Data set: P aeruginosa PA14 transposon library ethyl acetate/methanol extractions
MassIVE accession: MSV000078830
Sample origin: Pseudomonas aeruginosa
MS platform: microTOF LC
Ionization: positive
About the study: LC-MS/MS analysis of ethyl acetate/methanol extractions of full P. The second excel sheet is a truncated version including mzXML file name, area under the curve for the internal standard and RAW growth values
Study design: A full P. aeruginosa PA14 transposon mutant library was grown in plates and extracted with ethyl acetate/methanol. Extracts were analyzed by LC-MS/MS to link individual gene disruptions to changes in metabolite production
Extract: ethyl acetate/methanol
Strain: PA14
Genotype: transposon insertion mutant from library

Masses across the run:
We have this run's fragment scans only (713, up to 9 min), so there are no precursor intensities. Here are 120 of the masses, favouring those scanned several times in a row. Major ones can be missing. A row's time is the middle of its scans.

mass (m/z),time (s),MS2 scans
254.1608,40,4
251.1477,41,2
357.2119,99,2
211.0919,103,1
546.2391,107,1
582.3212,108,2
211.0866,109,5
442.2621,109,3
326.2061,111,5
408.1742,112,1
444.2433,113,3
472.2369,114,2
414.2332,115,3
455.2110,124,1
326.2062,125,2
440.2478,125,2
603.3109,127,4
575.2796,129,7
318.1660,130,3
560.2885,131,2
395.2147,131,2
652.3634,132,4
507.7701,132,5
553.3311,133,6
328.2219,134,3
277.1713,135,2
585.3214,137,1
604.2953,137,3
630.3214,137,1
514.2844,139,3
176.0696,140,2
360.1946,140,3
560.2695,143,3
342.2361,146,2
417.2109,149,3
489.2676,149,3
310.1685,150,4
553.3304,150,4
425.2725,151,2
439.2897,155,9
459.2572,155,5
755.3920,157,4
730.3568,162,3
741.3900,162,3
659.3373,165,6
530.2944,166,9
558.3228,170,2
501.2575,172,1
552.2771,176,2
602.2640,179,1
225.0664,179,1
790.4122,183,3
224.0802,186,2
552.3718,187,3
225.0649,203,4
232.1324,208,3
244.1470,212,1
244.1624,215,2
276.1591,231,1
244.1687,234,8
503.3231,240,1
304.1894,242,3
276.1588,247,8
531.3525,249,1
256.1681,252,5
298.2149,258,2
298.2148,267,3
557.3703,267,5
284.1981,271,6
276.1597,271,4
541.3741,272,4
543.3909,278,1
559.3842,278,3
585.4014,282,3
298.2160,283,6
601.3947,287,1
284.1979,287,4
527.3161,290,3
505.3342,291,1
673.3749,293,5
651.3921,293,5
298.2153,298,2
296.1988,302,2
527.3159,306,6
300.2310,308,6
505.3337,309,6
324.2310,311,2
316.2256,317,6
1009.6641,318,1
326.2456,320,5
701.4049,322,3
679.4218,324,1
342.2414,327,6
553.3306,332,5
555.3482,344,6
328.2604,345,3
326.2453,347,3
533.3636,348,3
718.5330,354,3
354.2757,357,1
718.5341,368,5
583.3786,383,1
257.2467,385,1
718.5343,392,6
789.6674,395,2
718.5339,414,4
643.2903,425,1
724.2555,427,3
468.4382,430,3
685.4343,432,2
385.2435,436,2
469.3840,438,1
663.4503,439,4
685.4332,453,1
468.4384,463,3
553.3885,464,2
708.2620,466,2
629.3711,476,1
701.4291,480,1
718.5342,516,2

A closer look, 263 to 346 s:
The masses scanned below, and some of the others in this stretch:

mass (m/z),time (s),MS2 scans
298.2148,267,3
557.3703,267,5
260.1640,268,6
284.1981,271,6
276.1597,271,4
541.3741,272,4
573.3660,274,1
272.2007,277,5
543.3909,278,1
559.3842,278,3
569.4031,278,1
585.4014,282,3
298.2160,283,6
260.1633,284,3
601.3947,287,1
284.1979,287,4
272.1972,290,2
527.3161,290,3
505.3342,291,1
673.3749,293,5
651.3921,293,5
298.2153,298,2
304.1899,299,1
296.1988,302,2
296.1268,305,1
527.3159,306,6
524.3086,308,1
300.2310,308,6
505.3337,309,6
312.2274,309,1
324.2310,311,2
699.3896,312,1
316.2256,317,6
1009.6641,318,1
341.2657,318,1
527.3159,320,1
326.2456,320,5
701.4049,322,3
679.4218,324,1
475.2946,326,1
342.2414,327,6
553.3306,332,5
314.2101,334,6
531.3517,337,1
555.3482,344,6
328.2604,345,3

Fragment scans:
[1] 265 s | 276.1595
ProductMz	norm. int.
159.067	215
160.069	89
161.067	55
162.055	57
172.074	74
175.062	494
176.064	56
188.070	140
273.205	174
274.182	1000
Ion formula C16H22NO3+; adduct and structure open. This scan alone may not settle the call. Some main peaks are unassigned, so the spectrum may be mixed.

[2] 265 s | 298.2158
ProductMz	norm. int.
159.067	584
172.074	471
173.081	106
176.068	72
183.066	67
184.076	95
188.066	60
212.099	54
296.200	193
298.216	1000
Tentatively CCCCCCCCC=CCc1cc(=O)c2ccccc2[nH]1 or a related isomer (C20H27NO, [M+H]+).
Candidates for C20H27NO [M+H]+, with the chance of each: CCCCCCCCC=CCc1cc(=O)c2ccccc2[nH]1: 49%; 2-[(E)-dec-1-enyl]-1-methylquinolin-4-one, CCCCCCCCC=Cc1cc(=O)c2ccccc2n1C: 6%; 2-octyl-1-prop-1-enylquinolin-4-one, CC=Cn1c(CCCCCCCC)cc(=O)c2ccccc21: 4%; something else: 41%
Peaks: 298.216 C20H28NO+ precursor; 184.076 C12H10NO+ (loss of C8H18); 172.074 C11H10NO+ (loss of C9H18)

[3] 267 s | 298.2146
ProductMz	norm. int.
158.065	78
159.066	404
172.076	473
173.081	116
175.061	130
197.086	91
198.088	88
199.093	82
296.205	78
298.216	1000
Ion C20H28NO+, likely [M+H]+ of C20H27NO; structure open.

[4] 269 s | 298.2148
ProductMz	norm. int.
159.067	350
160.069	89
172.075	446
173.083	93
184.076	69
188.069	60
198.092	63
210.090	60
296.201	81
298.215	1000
Tentatively CCCCCCCCC=CCc1cc(=O)c2ccccc2[nH]1 or a related isomer (C20H27NO, [M+H]+).
Candidates for C20H27NO [M+H]+, with the chance of each: CCCCCCCCC=CCc1cc(=O)c2ccccc2[nH]1: 49%; 2-[(E)-dec-1-enyl]-1-methylquinolin-4-one, CCCCCCCCC=Cc1cc(=O)c2ccccc2n1C: 6%; 2-octyl-1-prop-1-enylquinolin-4-one, CC=Cn1c(CCCCCCCC)cc(=O)c2ccccc21: 4%; something else: 41%
Peaks: 298.215 C20H28NO+ precursor; 198.092 C13H12NO+ (loss of C7H16); 184.076 C12H10NO+ (loss of C8H18); 172.075 C11H10NO+ (loss of C9H18)

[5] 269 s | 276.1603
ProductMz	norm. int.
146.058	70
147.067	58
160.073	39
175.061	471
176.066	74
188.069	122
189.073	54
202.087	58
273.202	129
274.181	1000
Ion C16H22NO3+, likely [M+H]+ of C16H21NO3; structure open. Some main peaks are unassigned, so the spectrum may be mixed.

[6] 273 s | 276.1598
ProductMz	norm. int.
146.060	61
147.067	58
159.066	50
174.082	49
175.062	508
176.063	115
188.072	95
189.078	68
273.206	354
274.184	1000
Ion C16H22NO3+, likely [M+H]+ of C16H21NO3; structure open. Some main peaks are unassigned, so the spectrum may be mixed.

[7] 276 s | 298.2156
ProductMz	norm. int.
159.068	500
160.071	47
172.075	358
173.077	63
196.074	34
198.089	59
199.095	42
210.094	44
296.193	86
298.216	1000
Tentatively CCCCCCCCC=CCc1cc(=O)c2ccccc2[nH]1 or a related isomer (C20H27NO, [M+H]+).
Peaks: 298.216 C20H28NO+ precursor; 172.075 C11H10NO+ (loss of C9H18)

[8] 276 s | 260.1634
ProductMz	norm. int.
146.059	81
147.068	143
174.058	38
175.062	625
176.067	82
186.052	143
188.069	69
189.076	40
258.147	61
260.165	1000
Ion C16H22NO2+, likely [M+H]+ of C16H21NO2; structure open.
Candidates for C16H21NO2 [M+H]+, with the chance of each: 2-heptyl-3-hydroxy-4(1H)-Quinolone, CCCCCCCc1nc2ccccc2c(O)c1O: 38%; something else: 62%
Peaks: 260.165 C16H22NO2+ precursor; 188.069 C11H10NO2+ (loss of C5H12); 146.059 C9H8NO+ (loss of C7H14O)

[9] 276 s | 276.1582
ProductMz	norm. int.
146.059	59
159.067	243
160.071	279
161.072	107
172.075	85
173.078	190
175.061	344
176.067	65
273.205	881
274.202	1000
Tentative composition C16H22NO3+. Some main peaks are unassigned, so the spectrum may be mixed.

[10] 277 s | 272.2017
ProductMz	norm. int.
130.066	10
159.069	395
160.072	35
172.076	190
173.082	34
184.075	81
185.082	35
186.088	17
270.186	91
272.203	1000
Likely 2-Nonylquinolin-4(1h)-One, CCCCCCCCCc1cc(=O)c2ccccc2[nH]1 or a close isomer (C18H25NO, [M+H]+).
Candidates for C18H25NO [M+H]+, with the chance of each: 2-Nonylquinolin-4(1h)-One, CCCCCCCCCc1cc(=O)c2ccccc2[nH]1: 33%; 3-methyl-2-octyl-1H-quinolin-4-one, CCCCCCCCc1[nH]c2ccccc2c(=O)c1C: 4%; something else: 63%
Peaks: 272.203 C18H26NO+ precursor; 172.076 C11H10NO+ (loss of C7H16)

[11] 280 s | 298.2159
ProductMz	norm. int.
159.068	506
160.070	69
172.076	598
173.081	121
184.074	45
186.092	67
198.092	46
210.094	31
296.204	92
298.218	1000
Tentatively CCCCCCCCC=CCc1cc(=O)c2ccccc2[nH]1 or a related isomer (C20H27NO, [M+H]+). Likely class: Quinolines and derivatives.
Peaks: 298.218 C20H28NO+ precursor; 198.092 C13H12NO+ (loss of C7H16); 186.092 C12H12NO+ (loss of C8H16); 172.076 C11H10NO+ (loss of C9H18)

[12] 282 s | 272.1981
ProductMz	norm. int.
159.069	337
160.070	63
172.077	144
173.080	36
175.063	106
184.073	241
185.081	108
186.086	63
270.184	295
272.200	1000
Likely magnesium adduct ion: MgC13H27N3Na+. This scan alone may not settle the call.

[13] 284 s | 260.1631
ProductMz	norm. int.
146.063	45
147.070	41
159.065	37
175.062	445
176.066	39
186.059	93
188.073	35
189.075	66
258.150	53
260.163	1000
Ion C16H22NO2+, likely [M+H]+ of C16H21NO2; structure open. This scan alone may not settle the call.
Candidates for C16H21NO2 [M+H]+, with the chance of each: 2-heptyl-3-hydroxy-4(1H)-Quinolone, CCCCCCCc1nc2ccccc2c(O)c1O: 18%; something else: 82%

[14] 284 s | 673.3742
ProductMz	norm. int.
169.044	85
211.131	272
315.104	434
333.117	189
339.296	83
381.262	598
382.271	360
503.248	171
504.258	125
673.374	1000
Tentatively Rha-Rha-C10-C10, CCCCCCCC(CC(=O)O)OC(=O)CC(CCCCCCC)OC1OC(C)C(O)C(O)C1OC1OC(C)C(O)C(O)C1O or a related isomer (C32H58O13, [M+Na]+). Likely class: Fatty Acyls.

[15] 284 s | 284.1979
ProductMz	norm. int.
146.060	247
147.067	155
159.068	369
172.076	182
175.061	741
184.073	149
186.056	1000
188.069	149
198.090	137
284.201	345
Likely calcium adduct ion: CaC13H30N3O+.

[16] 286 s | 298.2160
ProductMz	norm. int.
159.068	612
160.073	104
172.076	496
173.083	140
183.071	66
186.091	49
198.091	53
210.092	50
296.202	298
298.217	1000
Tentatively CCCCCCCCC=CCc1cc(=O)c2ccccc2[nH]1 or a related isomer (C20H27NO, [M+H]+). Likely class: Quinolines and derivatives.
Peaks: 298.217 C20H28NO+ precursor; 198.091 C13H12NO+ (loss of C7H16); 186.091 C12H12NO+ (loss of C8H16); 172.076 C11H10NO+ (loss of C9H18)

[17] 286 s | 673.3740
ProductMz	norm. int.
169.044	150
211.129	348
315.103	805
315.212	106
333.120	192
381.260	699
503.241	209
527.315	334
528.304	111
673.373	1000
Tentative composition C32H58NaO13+.
Candidates for C32H58O13 [M+Na]+, with the chance of each: Rha-Rha-C10-C10, CCCCCCCC(CC(=O)O)OC(=O)CC(CCCCCCC)OC1OC(C)C(O)C(O)C1OC1OC(C)C(O)C(O)C1O: 38%; CCCCCCCC(CC(=O)O)OC(=O)CC(CCCCCCC)OC1OC(C)C(O)C(OC2OC(C)C(O)C(O)C2O)C1O: 5%; CCCCCCCC(CC(=O)O)OC(=O)CC(CCCCCCC)OC1(OC2OC(C)C(O)C(O)C2O)COC(C)C(O)C1O: 3%; something else: 54%
Peaks: 673.373 C32H58NaO13+ precursor; 527.315 C26H48NaO9+ (loss of C6H10O4); 503.241 C22H40NaO11+ (loss of C10H18O2); 333.120 C14H21O9+; 211.129 C10H20NaO3+

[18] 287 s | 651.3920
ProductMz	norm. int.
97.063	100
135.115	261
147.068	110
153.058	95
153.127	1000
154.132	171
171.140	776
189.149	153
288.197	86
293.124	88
Appears at about the same time as scan 14, and together they fit one molecule, C32H58O13, as [M+Na]+ there and [M+H]+ here. Tentatively Rha-Rha-C10-C10, CCCCCCCC(CC(=O)O)OC(=O)CC(CCCCCCC)OC1OC(C)C(O)C(O)C1OC1OC(C)C(O)C(O)C1O or a related isomer (C32H58O13, [M+H]+).
Peaks: 293.124 C12H21O8+; 189.149 C10H21O3+; 171.140 C10H19O2+; 153.127 C10H17O+; 135.115 C10H15+; 97.063 C6H9O+

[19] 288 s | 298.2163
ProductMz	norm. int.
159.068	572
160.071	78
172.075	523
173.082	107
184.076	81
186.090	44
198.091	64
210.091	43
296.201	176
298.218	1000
Tentatively CCCCCCCCC=CCc1cc(=O)c2ccccc2[nH]1 or a related isomer (C20H27NO, [M+H]+).
Peaks: 298.218 C20H28NO+ precursor; 198.091 C13H12NO+ (loss of C7H16); 186.090 C12H12NO+ (loss of C8H16); 184.076 C12H10NO+ (loss of C8H18); 172.075 C11H10NO+ (loss of C9H18)

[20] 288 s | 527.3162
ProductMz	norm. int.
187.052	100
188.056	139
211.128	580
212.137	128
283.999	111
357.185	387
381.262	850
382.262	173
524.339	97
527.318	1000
Likely Rha-C10-C10, CCCCCCCC(CC(=O)O)OC(=O)CC(CCCCCCC)OC1OC(C)C(O)C(O)C1O or a close isomer (C26H48O9, [M+Na]+).
Peaks: 527.318 C26H48NaO9+ precursor; 381.262 C20H38NaO5+ (loss of C6H10O4); 357.185 C16H30NaO7+ (loss of C10H18O2); 211.128 C10H20NaO3+

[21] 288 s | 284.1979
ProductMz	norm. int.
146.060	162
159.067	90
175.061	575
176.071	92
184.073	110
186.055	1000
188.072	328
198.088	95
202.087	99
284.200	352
Likely calcium adduct ion: CaC13H30N3O+.

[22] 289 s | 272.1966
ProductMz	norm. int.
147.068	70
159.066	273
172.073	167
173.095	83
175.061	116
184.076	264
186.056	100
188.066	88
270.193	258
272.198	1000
Likely magnesium adduct ion: MgC13H27N3Na+. This scan alone may not settle the call.

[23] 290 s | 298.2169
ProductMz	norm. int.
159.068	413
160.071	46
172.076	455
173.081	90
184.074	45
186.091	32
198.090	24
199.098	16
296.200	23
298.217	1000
Tentatively CCCCCCCCC=CCc1cc(=O)c2ccccc2[nH]1 or a related isomer (C20H27NO, [M+H]+).
Peaks: 298.217 C20H28NO+ precursor; 198.090 C13H12NO+ (loss of C7H16); 186.091 C12H12NO+ (loss of C8H16); 172.076 C11H10NO+ (loss of C9H18)

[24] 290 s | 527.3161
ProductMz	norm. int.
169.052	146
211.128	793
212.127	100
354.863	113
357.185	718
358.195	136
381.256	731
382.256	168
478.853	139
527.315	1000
Likely Rha-C10-C10, CCCCCCCC(CC(=O)O)OC(=O)CC(CCCCCCC)OC1OC(C)C(O)C(O)C1O or a close isomer (C26H48O9, [M+Na]+).
Peaks: 527.315 C26H48NaO9+ precursor; 357.185 C16H30NaO7+ (loss of C10H18O2); 211.128 C10H20NaO3+

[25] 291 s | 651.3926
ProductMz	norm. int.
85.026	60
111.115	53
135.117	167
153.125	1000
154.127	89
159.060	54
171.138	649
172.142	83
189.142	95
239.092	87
Appears at about the same time as scan 14, and together they fit one molecule, C32H58O13, as [M+Na]+ there and [M+H]+ here. That would make the ion C32H59O13+.

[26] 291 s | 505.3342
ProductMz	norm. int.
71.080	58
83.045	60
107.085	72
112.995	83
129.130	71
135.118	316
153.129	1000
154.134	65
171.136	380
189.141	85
Elutes with scan 20, and together they fit one molecule, C26H48O9, as [M+Na]+ there and [M+H]+ here. Likely Rha-C10-C10, CCCCCCCC(CC(=O)O)OC(=O)CC(CCCCCCC)OC1OC(C)C(O)C(O)C1O or a close isomer (C26H48O9, [M+H]+). Likely class: Fatty Acyls.
Peaks: 153.129 C10H17O+; 135.118 C10H15+; 107.085 C8H11+

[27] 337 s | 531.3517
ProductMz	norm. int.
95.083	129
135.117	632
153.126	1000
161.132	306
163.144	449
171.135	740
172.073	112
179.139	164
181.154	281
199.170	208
Tentatively CCCCC=CCCCC(CC(=O)OC(CCCCCCC)CC(=O)O)OC1OC(C)C(O)C(O)C1O or a related isomer (C28H50O9, [M+H]+).
Candidates for C28H50O9 [M+H]+, with the chance of each: CCCCC=CCCCC(CC(=O)OC(CCCCCCC)CC(=O)O)OC1OC(C)C(O)C(O)C1O: 41%; CCCCCCCC=CC(CC(=O)O)OC(=O)CC(CCCCCCC)OC1OC(C)C(O)C(O)C1O (in silico): 4%; something else: 55%
Peaks: 199.170 C12H23O2+; 161.132 C12H17+; 153.126 C10H17O+; 135.117 C10H15+

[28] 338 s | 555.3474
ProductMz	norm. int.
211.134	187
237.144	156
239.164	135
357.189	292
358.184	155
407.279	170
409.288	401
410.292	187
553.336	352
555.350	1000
Tentatively CCCCCCCCCC(CC(=O)O)OC(=O)CC(CCCCCCC)OC1OC(C)C(O)C(O)C1O or a related isomer (C28H52O9, [M+Na]+).
Candidates for C28H52O9 [M+Na]+, with the chance of each: CCCCCCCCCC(CC(=O)O)OC(=O)CC(CCCCCCC)OC1OC(C)C(O)C(O)C1O: 44%; CCCCCCCCCC(CC(=O)OC(CCCCCCC)CC(=O)O)OC1OC(C)C(O)C(O)C1O: 11%; something else: 45%
Peaks: 555.350 C28H52NaO9+ precursor; 409.288 C22H42NaO5+ (loss of C6H10O4); 407.279 C22H40NaO5+ (loss of C6H12O4); 237.144 C12H22NaO3+; 211.134 C12H19O3+

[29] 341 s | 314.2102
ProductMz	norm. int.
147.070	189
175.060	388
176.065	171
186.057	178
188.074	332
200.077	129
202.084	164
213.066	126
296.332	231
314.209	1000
Tentative composition C20H28NO2+. Some main peaks are unassigned, so the spectrum may be mixed.

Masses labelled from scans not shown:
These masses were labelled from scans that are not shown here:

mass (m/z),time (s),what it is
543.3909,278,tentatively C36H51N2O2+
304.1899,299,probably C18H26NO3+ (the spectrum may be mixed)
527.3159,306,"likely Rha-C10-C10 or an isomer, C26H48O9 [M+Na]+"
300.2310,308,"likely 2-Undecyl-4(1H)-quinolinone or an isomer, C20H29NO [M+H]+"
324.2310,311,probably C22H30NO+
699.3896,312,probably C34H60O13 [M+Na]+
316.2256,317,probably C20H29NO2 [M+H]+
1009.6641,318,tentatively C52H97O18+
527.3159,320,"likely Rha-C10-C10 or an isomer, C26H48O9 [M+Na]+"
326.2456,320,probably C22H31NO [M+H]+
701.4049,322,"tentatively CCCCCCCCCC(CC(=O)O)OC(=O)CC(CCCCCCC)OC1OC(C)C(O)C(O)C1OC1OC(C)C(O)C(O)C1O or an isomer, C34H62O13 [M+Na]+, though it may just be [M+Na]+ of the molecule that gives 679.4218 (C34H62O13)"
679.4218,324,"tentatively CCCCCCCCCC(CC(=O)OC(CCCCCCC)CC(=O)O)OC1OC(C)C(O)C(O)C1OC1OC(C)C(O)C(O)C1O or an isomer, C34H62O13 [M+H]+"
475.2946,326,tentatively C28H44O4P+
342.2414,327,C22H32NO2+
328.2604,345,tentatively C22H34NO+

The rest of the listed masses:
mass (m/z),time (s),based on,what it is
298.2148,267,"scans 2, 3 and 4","tentatively CCCCCCCCC=CCc1cc(=O)c2ccccc2[nH]1 or an isomer, C20H27NO [M+H]+"
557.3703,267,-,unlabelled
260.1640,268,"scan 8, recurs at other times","probably C16H21NO2 [M+H]+ (perhaps background, or a peak's tail)"
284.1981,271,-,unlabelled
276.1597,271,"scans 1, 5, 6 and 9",probably C16H21NO3 [M+H]+ (the spectrum may be mixed)
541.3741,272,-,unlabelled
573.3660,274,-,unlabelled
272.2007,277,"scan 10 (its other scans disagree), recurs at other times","likely 2-Nonylquinolin-4(1h)-One or an isomer, C18H25NO [M+H]+ (perhaps background, or a peak's tail)"
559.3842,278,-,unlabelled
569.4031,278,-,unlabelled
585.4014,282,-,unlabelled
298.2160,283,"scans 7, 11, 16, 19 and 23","tentatively CCCCCCCCC=CCc1cc(=O)c2ccccc2[nH]1 or an isomer, C20H27NO [M+H]+"
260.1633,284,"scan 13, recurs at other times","probably C16H21NO2 [M+H]+ (perhaps background, or a peak's tail)"
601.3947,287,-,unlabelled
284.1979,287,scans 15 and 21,probably a calcium adduct ion
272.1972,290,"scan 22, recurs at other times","probably a magnesium adduct ion (perhaps background, or a peak's tail)"
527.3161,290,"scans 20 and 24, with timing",probably [M+Na]+ of the molecule that gives 505.3342 (likely Rha-C10-C10 or an isomer)
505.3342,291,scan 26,"likely Rha-C10-C10 or an isomer, C26H48O9 [M+H]+"
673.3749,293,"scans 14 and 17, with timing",probably [M+Na]+ of the molecule that gives 651.3921 (tentatively Rha-Rha-C10-C10 or an isomer)
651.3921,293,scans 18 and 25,"tentatively Rha-Rha-C10-C10 or an isomer, C32H58O13 [M+H]+"
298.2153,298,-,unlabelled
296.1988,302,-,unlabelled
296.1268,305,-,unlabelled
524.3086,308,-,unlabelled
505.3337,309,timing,probably [M+H]+ of the molecule that gives 527.3159 (likely Rha-C10-C10 or an isomer)
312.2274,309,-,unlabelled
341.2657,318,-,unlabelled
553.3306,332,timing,probably [M+Na]+ of the molecule that gives 531.3517 (C28H50O9)
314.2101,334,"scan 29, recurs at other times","tentatively C20H28NO2+ (the spectrum may be mixed) (perhaps background, or a peak's tail)"
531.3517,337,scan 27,"tentatively CCCCC=CCCCC(CC(=O)OC(CCCCCCC)CC(=O)O)OC1OC(C)C(O)C(O)C1O or an isomer, C28H50O9 [M+H]+"
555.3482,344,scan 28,"tentatively CCCCCCCCCC(CC(=O)O)OC(=O)CC(CCCCCCC)OC1OC(C)C(O)C(O)C1O or an isomer, C28H52O9 [M+Na]+"

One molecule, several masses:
- At 291 s, 2 masses probably come from one molecule, likely Rha-C10-C10 or an isomer (C26H48O9): 505.3342 [M+H]+ and 527.3161 [M+Na]+.
- At 293 s, 2 masses probably come from one molecule, tentatively Rha-Rha-C10-C10 or an isomer (C32H58O13): 651.3921 [M+H]+ and 673.3749 [M+Na]+.
- At 306 s, 2 masses probably come from one molecule, likely Rha-C10-C10 or an isomer (C26H48O9): 527.3159 [M+Na]+ and 505.3337 [M+H]+.
- At 337 s, 2 masses probably come from one molecule, tentatively CCCCC=CCCCC(CC(=O)OC(CCCCCCC)CC(=O)O)OC1OC(C)C(O)C(O)C1O or an isomer (C28H50O9): 531.3517 [M+H]+ and 553.3306 [M+Na]+.